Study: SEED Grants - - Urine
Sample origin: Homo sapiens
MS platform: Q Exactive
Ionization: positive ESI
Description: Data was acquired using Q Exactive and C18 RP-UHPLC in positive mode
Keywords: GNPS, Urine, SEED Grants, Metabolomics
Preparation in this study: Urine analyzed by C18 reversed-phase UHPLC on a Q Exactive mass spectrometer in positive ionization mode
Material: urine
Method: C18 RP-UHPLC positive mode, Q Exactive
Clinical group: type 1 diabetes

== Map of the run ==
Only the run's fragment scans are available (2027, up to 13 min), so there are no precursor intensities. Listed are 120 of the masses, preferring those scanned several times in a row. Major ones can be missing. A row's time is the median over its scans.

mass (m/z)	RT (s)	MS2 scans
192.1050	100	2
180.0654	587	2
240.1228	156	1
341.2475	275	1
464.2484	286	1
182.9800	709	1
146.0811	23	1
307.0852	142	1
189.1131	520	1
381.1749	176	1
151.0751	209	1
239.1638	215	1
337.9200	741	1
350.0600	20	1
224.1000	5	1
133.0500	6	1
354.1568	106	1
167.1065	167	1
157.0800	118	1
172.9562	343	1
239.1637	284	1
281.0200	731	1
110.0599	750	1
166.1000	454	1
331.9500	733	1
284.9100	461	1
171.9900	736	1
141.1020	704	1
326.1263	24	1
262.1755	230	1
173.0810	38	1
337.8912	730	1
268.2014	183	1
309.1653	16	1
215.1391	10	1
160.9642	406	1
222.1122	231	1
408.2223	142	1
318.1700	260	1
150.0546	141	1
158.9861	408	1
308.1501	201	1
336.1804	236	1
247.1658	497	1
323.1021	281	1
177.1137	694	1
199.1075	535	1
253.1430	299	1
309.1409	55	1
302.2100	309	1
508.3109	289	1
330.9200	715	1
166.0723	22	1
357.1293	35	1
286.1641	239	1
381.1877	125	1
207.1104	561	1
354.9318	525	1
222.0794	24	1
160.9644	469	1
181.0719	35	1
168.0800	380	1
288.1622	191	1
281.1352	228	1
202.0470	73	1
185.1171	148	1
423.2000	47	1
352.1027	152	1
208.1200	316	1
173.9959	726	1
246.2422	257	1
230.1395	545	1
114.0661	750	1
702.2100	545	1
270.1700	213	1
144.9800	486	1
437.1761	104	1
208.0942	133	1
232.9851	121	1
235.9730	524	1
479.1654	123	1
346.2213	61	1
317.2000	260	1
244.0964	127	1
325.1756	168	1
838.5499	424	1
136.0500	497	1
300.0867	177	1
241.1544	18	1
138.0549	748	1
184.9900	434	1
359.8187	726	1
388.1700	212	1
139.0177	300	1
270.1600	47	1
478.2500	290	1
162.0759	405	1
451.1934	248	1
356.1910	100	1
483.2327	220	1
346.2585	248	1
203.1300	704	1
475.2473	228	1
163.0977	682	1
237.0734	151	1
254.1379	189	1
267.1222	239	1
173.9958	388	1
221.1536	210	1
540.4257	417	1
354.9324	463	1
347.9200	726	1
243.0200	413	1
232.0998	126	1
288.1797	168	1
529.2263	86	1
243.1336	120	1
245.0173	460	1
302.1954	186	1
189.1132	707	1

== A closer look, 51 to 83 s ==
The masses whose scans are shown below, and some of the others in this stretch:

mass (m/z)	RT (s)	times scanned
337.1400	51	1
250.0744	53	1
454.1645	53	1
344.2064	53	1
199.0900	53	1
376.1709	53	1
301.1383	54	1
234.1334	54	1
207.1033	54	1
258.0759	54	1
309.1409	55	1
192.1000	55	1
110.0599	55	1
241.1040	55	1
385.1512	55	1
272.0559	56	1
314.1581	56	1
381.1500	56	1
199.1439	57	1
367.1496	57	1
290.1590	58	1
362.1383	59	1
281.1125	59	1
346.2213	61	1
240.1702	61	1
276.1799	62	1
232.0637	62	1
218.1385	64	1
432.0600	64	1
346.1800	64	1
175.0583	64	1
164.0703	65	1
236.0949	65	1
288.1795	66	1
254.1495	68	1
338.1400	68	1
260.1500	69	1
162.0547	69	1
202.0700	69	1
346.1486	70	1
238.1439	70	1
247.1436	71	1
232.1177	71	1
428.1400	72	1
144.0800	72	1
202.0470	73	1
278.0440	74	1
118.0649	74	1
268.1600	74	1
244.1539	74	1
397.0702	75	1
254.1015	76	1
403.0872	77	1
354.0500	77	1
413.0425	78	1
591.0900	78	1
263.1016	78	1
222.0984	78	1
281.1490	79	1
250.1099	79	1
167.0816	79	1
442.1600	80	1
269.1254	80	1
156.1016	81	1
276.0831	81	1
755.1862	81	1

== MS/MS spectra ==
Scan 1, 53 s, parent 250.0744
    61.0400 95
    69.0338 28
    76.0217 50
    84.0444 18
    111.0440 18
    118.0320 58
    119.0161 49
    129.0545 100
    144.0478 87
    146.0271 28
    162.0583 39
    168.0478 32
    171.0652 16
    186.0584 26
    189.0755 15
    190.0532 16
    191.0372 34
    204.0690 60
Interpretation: Likely formula C9H15NO5S ([M+H]+, ion C9H16NO5S+). Estimated probability 0.99.
Peak assignments: 69.0338: C4H5O+ loss of C5H11NO4S; 76.0217: C2H6NS+ loss of C7H10O5; 84.0444: C4H6NO+ loss of C5H10O4S; 111.0440: C6H7O2+ loss of C3H9NO3S; 118.0320: C4H8NOS+ loss of C5H8O4; 119.0161: C4H7O2S+ loss of C5H9NO3; 129.0545: C6H9O3+ loss of C3H7NO2S; 144.0478: C6H10NOS+ loss of C3H6O4; 146.0271: C5H8NO2S+ loss of C4H8O3; 162.0583: C6H12NO2S+ loss of C3H4O3; 168.0478: C8H10NOS+; 171.0652: C8H11O4+ loss of CH5NOS; 186.0584: C8H12NO2S+ loss of CH2O2 + H2O; 189.0755: C8H13O5+ loss of CH3NS; 190.0532: C7H12NO3S+ loss of C2H4O2; 191.0372: C7H11O4S+ loss of C2H5NO; 204.0690: C8H14NO3S+ loss of CH2O2
Ranked candidates for C9H15NO5S [M+H]+: CC(=O)NC(CSCC(C)C(=O)O)C(=O)O 0.16; 3-[(2R)-2-acetamido-2-carboxyethyl]sulfanylbutanoic acid, CC(=O)NC(CSC(C)CC(=O)O)C(=O)O 0.10; none of these 0.74

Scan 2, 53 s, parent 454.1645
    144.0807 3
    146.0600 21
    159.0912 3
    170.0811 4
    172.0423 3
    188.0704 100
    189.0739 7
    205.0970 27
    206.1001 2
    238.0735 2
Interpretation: Tentative formulas, best first: C20H28N3O7S+, score 0.25.

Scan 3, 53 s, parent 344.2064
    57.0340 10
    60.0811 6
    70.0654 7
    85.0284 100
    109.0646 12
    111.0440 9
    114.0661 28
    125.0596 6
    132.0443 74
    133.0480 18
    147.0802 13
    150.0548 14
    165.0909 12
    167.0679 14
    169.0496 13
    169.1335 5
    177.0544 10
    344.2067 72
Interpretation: acylcarnitine; CAR 10:2;O2; C17H29NO6; [M+H]+.
Peak assignments: 57.0340: C3H5O+; 60.0811: C3H10N+; 70.0654: C4H8N+; 85.0284: C4H5O2+; 109.0646: C7H9O+; 111.0440: C6H7O2+; 125.0596: C7H9O2+; 132.0443: C8H6NO+; 147.0802: C10H11O+; 150.0548: C8H8NO2+; 165.0909: C10H13O2+ loss of C7H17NO4; 169.0496: C8H9O4+ loss of C9H21NO2; 177.0544: C10H9O3+; 344.2067: precursor

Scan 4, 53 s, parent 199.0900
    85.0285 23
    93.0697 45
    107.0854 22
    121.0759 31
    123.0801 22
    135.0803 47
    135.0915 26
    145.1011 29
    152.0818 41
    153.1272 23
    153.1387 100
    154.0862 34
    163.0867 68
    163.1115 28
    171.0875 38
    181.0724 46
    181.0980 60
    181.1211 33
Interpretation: By mass alone: 163.1115 C11H15O+, 135.0915 C8H11N2+, 135.0803 C9H11O+, 123.0801 C8H11O+, 121.0759 C7H9N2+, 107.0854 C8H11+, 93.0697 C7H9+.

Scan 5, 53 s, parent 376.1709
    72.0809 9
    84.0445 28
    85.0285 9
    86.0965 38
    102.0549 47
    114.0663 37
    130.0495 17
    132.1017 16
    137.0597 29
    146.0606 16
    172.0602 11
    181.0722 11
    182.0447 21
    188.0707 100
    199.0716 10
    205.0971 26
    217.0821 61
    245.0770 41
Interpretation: Tentatively Leu-Asp-Glu, CC(C)CC(N)C(=O)NC(CC(=O)O)C(=O)NC(CCC(=O)O)C(=O)O or a related isomer (C15H25N3O8, [M+H]+). Estimated probability 0.51. Likely class: Polypeptides.
Peak assignments: 72.0809: C4H10N+; 84.0445: C4H6NO+; 85.0285: C4H5O2+; 86.0965: C5H12N+; 102.0549: C4H8NO2+; 114.0663: C4H8N3O+; 130.0495: C5H8NO3+; 132.1017: C6H14NO2+; 137.0597: C8H9O2+; 146.0606: C9H8NO+; 172.0602: C7H10NO4+; 182.0447: C8H8NO4+ loss of C7H18N2O4; 188.0707: C11H10NO2+; 199.0716: C8H11N2O4+ loss of C7H15NO4; 205.0971: C11H13N2O2+; 217.0821: C8H13N2O5+ loss of C7H13NO3; 245.0770: C9H13N2O6+ loss of C6H13NO2

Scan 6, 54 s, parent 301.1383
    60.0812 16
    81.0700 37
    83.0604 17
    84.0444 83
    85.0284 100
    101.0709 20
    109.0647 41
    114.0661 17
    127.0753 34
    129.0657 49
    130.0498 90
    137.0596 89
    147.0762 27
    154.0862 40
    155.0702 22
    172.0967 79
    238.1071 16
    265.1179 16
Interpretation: The ion is C13H21N2O6+. Estimated probability 1.00. Likely class: Carboxylic acids and derivatives.
Peak assignments: 60.0812: C3H10N+; 81.0700: C6H9+; 83.0604: C4H7N2+; 84.0444: C4H6NO+; 85.0284: C4H5O2+; 101.0709: C4H9N2O+; 109.0647: C7H9O+ loss of C6H12N2O5; 127.0753: C7H11O2+ loss of C6H10N2O4; 129.0657: C5H9N2O2+ loss of C8H12O4; 130.0498: C5H8NO3+ loss of C8H13NO3; 137.0596: C8H9O2+ loss of C5H12N2O4; 147.0762: C5H11N2O3+ loss of C8H10O3; 154.0862: C8H12NO2+ loss of C5H9NO4; 155.0702: C8H11O3+ loss of C5H10N2O3; 172.0967: C8H14NO3+ loss of C5H7NO3; 238.1071: C12H16NO4+ loss of CH5NO2; 265.1179: C13H17N2O4+ loss of 2 H2O

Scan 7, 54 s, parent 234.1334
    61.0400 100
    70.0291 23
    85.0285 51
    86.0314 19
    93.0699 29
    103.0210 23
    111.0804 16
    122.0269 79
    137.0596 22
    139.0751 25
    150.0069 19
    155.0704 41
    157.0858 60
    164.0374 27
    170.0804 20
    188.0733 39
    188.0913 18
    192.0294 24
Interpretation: The ion is C10H20NO5+. This scan alone may not settle the call. Estimated probability 0.95.
Peak assignments: 85.0285: C4H5O2+ loss of C6H15NO3; 93.0699: C7H9+; 111.0804: C7H11O+ loss of C3H9NO4; 137.0596: C8H9O2+; 139.0751: C8H11O2+; 155.0704: C8H11O3+; 157.0858: C8H13O3+ loss of C2H7NO2; 170.0804: C8H12NO3+; 188.0913: C8H14NO4+ loss of C2H6O

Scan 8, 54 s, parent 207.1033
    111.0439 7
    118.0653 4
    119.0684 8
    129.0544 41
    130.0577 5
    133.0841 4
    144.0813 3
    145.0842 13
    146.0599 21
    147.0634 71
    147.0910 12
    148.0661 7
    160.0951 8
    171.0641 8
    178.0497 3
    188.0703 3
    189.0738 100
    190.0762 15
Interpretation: By mass alone: 129.0544 C6H9O3+, 111.0439 C6H7O2+.

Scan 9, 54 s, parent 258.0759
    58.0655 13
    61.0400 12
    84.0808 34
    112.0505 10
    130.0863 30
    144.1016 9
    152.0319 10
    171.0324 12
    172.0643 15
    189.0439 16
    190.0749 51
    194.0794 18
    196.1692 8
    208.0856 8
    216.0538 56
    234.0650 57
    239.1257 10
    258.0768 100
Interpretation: Ion formula probably C9H17NNaO4S+. This ion alone may not settle the call.

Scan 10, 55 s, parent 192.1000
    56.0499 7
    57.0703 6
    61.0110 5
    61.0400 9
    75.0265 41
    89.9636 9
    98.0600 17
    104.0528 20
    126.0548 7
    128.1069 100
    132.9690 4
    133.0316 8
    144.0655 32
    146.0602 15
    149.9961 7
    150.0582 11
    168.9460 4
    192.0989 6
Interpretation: By mass alone: 128.1069 C7H14NO+, 126.0548 C6H8NO2+, 98.0600 C5H8NO+, 57.0703 C4H9+, 56.0499 C3H6N+.

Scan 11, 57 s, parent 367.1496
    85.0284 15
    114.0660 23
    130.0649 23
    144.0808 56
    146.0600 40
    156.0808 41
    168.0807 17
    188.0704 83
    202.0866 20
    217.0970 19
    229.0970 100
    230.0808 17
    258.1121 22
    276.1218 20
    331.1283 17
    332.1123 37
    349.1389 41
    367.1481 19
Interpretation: C17H22N2O7, [M+H]+: 1-beta-D-Glucopyranosyl-L-tryptophan or an isomer (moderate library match). NC(Cc1cn(C2OC(CO)C(O)C(O)C2O)c2ccccc12)C(=O)O.
Peak assignments: 85.0284: C4H5O2+; 130.0649: C9H8N+; 144.0808: C10H10N+; 146.0600: C9H8NO+; 156.0808: C11H10N+; 168.0807: C12H10N+ loss of C5H13NO7; 188.0704: C11H10NO2+ loss of C6H13NO5; 202.0866: C12H12NO2+ loss of C5H11NO5; 229.0970: C13H13N2O2+ loss of C4H10O5; 230.0808: C13H12NO3+ loss of C4H11NO4; 258.1121: C15H16NO3+ loss of C2H7NO4; 276.1218: C15H18NO4+ loss of C2H5NO3; 332.1123: C17H18NO6+ loss of H2O + NH3; 367.1481: precursor

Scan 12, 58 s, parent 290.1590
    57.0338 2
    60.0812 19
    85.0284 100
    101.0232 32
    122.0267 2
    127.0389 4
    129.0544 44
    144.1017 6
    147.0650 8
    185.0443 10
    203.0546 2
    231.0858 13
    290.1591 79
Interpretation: Lipid: CAR 6:1;O2 (C13H23NO6, [M+H]+).
Peak assignments: 60.0812: C3H10N+; 85.0284: C4H5O2+; 101.0232: C4H5O3+ loss of C9H19NO3; 129.0544: C6H9O3+ loss of C7H15NO3; 144.1017: C7H14NO2+ loss of C6H10O4; 147.0650: C6H11O4+ loss of C7H13NO2; 231.0858: C10H15O6+ loss of C3H9N; 290.1591: precursor

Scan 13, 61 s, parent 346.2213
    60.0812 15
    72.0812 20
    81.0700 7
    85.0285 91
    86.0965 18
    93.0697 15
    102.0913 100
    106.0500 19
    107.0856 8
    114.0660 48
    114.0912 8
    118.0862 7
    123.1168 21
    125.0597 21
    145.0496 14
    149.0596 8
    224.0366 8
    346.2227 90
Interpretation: Level 3: CAR 10:1;O2 | C17H31NO6 | [M+H]+.
Peak assignments: 60.0812: C3H10N+; 72.0812: C4H10N+; 81.0700: C6H9+; 85.0285: C4H5O2+; 86.0965: C5H12N+; 93.0697: C7H9+; 102.0913: C5H12NO+; 106.0500: C3H8NO3+; 107.0856: C8H11+; 114.0912: C6H12NO+; 118.0862: C5H12NO2+; 123.1168: C9H15+; 125.0597: C7H9O2+; 145.0496: C6H9O4+; 149.0596: C9H9O2+; 346.2227: precursor

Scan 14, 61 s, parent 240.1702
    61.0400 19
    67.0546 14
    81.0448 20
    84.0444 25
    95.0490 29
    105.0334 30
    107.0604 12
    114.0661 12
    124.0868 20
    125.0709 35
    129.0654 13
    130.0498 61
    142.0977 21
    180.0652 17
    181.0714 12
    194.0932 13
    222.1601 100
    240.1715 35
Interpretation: [M+H]+ of C12H21N3O2; best candidate, uncertain: CCCCCC(=O)NC(CO)Cc1cnc[nH]1. Estimated probability 0.57.
Peak assignments: 67.0546: C5H7+ loss of C7H15N3O2; 81.0448: C4H5N2+ loss of C8H17NO2; 84.0444: C4H6NO+ loss of C8H16N2O; 95.0490: C6H7O+ loss of C6H15N3O; 105.0334: C7H5O+; 107.0604: C6H7N2+ loss of C6H15NO2; 114.0661: C4H8N3O+ loss of C8H14O; 124.0868: C6H10N3+ loss of C6H12O2; 125.0709: C6H9N2O+ loss of C6H13NO; 129.0654: C5H9N2O2+ loss of C7H13N; 142.0977: C6H12N3O+ loss of C6H10O; 222.1601: C12H20N3O+ loss of H2O; 240.1715: precursor
Ranked candidates for C12H21N3O2 [M+H]+: CCCCCC(=O)NC(CO)Cc1cnc[nH]1 0.57; CC(C)CCC(=O)NC(C=O)CC1=CNCN1 0.05; none of these 0.38

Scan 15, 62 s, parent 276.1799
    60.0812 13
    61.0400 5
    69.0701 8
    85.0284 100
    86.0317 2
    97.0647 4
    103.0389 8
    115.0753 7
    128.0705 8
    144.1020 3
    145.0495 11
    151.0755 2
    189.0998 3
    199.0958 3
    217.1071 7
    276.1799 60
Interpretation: [M+H]+ of CAR 6:0;O, C13H25NO5 (rule-based lipid annotation). The places of the oxygens and of any double bond are not determined.
Peak assignments: 60.0812: C3H10N+; 69.0701: C5H9+; 85.0284: C4H5O2+ loss of C9H21NO3; 103.0389: C4H7O3+ loss of C9H19NO2; 115.0753: C6H11O2+ loss of C7H15NO3; 128.0705: C6H10NO2+ loss of C7H16O3; 145.0495: C6H9O4+ loss of C7H17NO; 217.1071: C10H17O5+ loss of C3H9N; 276.1799: precursor

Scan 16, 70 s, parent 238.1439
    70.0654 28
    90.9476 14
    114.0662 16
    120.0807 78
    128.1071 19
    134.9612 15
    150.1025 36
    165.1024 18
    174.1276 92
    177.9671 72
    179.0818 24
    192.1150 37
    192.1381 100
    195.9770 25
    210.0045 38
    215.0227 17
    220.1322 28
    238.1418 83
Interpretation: Neutral losses: CH2O2 to 192.1381, CH2O2 + H2O to 174.1276. Tentative formulas, best first: C13H20NO3+, score 0.89. Top candidate: [M+H]+ of C13H19NO3. Assuming C13H20NO3+: peaks explained: 220.1322 C13H18NO2+, 192.1381 C12H18NO+, 174.1276 C12H16N+, 128.1071 C7H14NO+, 120.0807 C8H10N+, 70.0654 C4H8N+.

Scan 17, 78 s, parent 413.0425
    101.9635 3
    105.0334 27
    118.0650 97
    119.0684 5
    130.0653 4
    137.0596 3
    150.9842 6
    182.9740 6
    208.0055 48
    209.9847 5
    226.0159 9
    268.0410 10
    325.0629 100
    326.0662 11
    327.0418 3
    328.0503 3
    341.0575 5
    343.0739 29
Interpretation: Likely iron adduct ion: FeC18H17N2O6+. Estimated probability 0.65.

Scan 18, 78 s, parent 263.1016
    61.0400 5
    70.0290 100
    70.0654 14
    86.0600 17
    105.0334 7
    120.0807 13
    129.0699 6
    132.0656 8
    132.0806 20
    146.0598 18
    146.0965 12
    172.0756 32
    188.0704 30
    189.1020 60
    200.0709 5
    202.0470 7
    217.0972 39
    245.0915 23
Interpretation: Ion formula probably C13H15N2O4+. This scan alone may not settle the call. Estimated probability 0.73.
Peak assignments: 70.0290: C3H4NO+ loss of C10H11NO3; 70.0654: C4H8N+ loss of C9H7NO4; 86.0600: C4H8NO+ loss of C9H7NO3; 105.0334: C7H5O+ loss of C6H10N2O3; 120.0807: C8H10N+ loss of C5H5NO4; 129.0699: C10H9+ loss of C3H6N2O4; 132.0656: C5H10NO3+ loss of C8H5NO; 132.0806: C9H10N+ loss of C4H5NO4; 146.0598: C9H8NO+ loss of C4H7NO3; 146.0965: C10H12N+ loss of C3H3NO4; 172.0756: C11H10NO+ loss of C2H5NO3; 188.0704: C11H10NO2+ loss of C2H5NO2; 189.1020: C11H13N2O+ loss of C2H2O3; 200.0709: C12H10NO2+ loss of CH5NO2; 217.0972: C12H13N2O2+ loss of CH2O2; 245.0915: C13H13N2O3+ loss of H2O
Ranked candidates for C13H14N2O4 [M+H]+: O=C(O)CC1NC(=O)C(Cc2ccccc2)NC1=O 0.15; 2-(3-amino-2,5-dioxopyrrolidin-1-yl)-3-phenylpropanoic acid, NC1CC(=O)N(C(Cc2ccccc2)C(=O)O)C1=O 0.03; 6-amino-3-benzyl-1,4-oxazocane-2,5,8-trione, NC1CC(=O)OC(=O)C(Cc2ccccc2)NC1=O 0.03; none of these 0.79

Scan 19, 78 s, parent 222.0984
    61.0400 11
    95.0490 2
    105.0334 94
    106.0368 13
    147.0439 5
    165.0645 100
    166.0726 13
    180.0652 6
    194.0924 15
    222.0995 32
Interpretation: [M+H]+ of C9H11N5O2; best candidate, uncertain: Isosepiapterin, CCC(=O)C1=Nc2c([nH]c(N)nc2=O)NC1. Estimated probability 0.64. Likely class: Pteridines and derivatives.
Peak assignments: 165.0645: C6H7N5O+•; 166.0726: C6H8N5O+ loss of C3H4O; 222.0995: precursor
Ranked candidates: Isosepiapterin, CCC(=O)C1=Nc2c([nH]c(N)nc2=O)NC1 as [M+H]+ 0.64; Dihydrobiopterin, CC(O)C(O)C1=Nc2c([nH]c(N)nc2=O)NC1 as [M+H-H2O]+ 0.08; none of these 0.28

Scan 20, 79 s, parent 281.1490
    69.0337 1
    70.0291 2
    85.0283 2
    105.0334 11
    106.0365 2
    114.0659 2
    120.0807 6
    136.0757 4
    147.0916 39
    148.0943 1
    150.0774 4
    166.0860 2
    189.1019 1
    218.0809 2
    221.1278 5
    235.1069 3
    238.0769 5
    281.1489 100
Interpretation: Neutral losses: C2H4O2 to 221.1278. By mass alone: 150.0774 C6H8N5+, 147.0916 C9H11N2+, 136.0757 C8H10NO+, 120.0807 C8H10N+, 114.0659 C4H8N3O+, 85.0283 C4H5O2+. Possible markers: 120.0807 (phenylalanine immonium). Tentative formulas, best first: C14H21N2O4+, score 0.47.

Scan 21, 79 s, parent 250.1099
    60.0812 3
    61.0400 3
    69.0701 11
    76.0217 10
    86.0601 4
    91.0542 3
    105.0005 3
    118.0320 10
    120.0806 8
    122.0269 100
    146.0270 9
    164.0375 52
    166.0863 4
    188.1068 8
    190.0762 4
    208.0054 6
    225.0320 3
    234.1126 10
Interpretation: Likely formula C10H19NO4S ([M+H]+, ion C10H20NO4S+). Estimated probability 0.72. Likely class: Carboxylic acids and derivatives.
Peak assignments: 69.0701: C5H9+ loss of C5H11NO4S; 76.0217: C2H6NS+ loss of C8H14O4; 118.0320: C4H8NOS+ loss of C6H12O3; 120.0806: C8H10N+; 122.0269: C3H8NO2S+ loss of C7H12O2; 146.0270: C5H8NO2S+ loss of C5H12O2; 164.0375: C5H10NO3S+ loss of C5H10O
Ranked candidates for C10H19NO4S [M+H]+: N-acetylfelinine*, CC(=O)NC(CSC(C)(C)CCO)C(=O)O 0.18; none of these 0.82

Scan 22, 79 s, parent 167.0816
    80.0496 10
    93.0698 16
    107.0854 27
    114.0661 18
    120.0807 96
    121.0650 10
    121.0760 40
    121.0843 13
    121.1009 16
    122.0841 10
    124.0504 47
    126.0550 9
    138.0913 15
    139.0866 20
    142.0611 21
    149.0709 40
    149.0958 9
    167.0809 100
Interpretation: Likely formula C8H10N2O2 ([M+H]+, ion C8H11N2O2+).

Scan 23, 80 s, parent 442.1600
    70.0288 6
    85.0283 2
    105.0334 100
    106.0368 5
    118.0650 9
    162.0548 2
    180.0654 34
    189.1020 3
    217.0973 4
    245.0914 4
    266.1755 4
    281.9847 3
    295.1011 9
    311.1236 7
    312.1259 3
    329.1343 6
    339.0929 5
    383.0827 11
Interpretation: By mass alone: 118.0650 C8H8N+, 70.0288 C3H4NO+.

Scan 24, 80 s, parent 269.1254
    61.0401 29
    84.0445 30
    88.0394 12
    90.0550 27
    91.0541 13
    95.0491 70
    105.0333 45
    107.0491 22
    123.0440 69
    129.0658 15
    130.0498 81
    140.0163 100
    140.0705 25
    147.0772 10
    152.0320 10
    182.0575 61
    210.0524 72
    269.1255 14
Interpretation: Ion formula probably C14H18N2NaO2+. This ion alone may not settle the call. Estimated probability 0.65.
Peak assignments: 84.0445: C4H6NO+ loss of C10H12NNaO; 88.0394: C3H6NO2+ loss of C11H12NNa; 90.0550: C3H8NO2+ loss of C11H10NNa; 91.0541: C7H7+ loss of C7H11N2NaO2; 95.0491: C6H7O+ loss of C8H11N2NaO; 105.0333: C7H5O+ loss of C7H13N2NaO; 107.0491: C7H7O+ loss of C7H11N2NaO; 123.0440: C7H7O2+ loss of C7H11N2Na; 129.0658: C5H9N2O2+ loss of C9H9Na; 130.0498: C6H7N2Na+•; 140.0705: C7H10NO2+ loss of C7H8NNa; 147.0772: C8H12NaO+ loss of C6H6N2O; 182.0575: C10H9NNaO+ loss of C4H9NO; 210.0524: C11H9NNaO2+ loss of C3H9N; 269.1255: precursor

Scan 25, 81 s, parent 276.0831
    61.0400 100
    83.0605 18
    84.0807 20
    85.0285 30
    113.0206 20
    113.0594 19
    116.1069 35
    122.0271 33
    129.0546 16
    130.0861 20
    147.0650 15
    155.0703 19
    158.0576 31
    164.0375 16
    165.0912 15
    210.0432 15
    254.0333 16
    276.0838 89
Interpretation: By mass alone: 165.0912 C10H13O2+, 155.0703 C8H11O3+, 130.0861 C6H12NO2+, 129.0546 C6H9O3+, 116.1069 C6H14NO+, 85.0285 C4H5O2+, 84.0807 C5H10N+, 83.0605 C4H7N2+. Possible markers: 84.0807 (lysine or pipecolate immonium).

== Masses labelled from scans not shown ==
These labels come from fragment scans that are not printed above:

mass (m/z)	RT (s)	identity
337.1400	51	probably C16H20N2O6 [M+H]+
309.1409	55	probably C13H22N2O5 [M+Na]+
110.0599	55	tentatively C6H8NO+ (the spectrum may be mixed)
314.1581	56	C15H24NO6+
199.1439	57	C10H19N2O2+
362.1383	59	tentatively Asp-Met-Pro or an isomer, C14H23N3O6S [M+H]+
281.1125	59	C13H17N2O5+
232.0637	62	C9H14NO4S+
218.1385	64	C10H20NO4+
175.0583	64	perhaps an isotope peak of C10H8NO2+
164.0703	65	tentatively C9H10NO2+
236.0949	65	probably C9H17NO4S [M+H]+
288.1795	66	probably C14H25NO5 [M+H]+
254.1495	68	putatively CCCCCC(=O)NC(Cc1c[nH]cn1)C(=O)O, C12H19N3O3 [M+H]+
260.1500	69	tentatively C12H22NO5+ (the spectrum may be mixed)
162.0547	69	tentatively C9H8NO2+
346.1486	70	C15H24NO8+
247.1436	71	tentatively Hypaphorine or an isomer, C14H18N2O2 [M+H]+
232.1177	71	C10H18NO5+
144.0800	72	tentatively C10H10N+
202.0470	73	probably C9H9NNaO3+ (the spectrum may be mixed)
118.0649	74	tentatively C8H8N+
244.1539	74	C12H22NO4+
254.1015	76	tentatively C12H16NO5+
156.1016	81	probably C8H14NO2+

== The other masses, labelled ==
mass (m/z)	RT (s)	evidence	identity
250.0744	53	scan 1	probably C9H15NO5S [M+H]+
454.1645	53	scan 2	unknown
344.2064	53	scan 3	CAR 10:2;O2, C17H29NO6 [M+H]+
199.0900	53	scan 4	unknown
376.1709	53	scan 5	tentatively Leu-Asp-Glu or an isomer, C15H25N3O8 [M+H]+
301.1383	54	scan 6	C13H21N2O6+
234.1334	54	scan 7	probably C10H20NO5+
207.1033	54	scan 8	unknown
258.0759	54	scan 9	tentatively C9H17NNaO4S+
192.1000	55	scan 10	unknown
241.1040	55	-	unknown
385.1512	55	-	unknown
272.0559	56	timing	probably [M+Na]+ of the molecule that gives 250.0744 (C9H15NO5S)
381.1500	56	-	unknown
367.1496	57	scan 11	tentatively 1-beta-D-Glucopyranosyl-L-tryptophan or an isomer, C17H22N2O7 [M+H]+
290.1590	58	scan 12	CAR 6:1;O2, C13H23NO6 [M+H]+
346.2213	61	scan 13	CAR 10:1;O2, C17H31NO6 [M+H]+
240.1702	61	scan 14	tentatively CCCCCC(=O)NC(CO)Cc1cnc[nH]1, C12H21N3O2 [M+H]+
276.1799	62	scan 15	CAR 6:0;O, C13H25NO5 [M+H]+
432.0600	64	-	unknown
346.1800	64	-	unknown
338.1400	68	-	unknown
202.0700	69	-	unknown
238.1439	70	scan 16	unknown
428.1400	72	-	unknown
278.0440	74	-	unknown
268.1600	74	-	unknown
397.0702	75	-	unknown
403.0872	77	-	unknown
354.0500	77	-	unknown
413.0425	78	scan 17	probably an iron adduct ion
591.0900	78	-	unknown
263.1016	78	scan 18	tentatively C13H15N2O4+
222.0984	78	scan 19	tentatively Isosepiapterin, C9H11N5O2 [M+H]+
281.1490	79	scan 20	unknown
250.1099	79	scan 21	probably C10H19NO4S [M+H]+
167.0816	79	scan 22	probably C8H10N2O2 [M+H]+
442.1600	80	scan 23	unknown
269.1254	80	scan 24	tentatively C14H18N2NaO2+
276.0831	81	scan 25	unknown
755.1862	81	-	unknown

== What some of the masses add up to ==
- At 53 s, 2 masses probably come from one molecule, C9H15NO5S: 250.0744 [M+H]+ and 272.0559 [M+Na]+.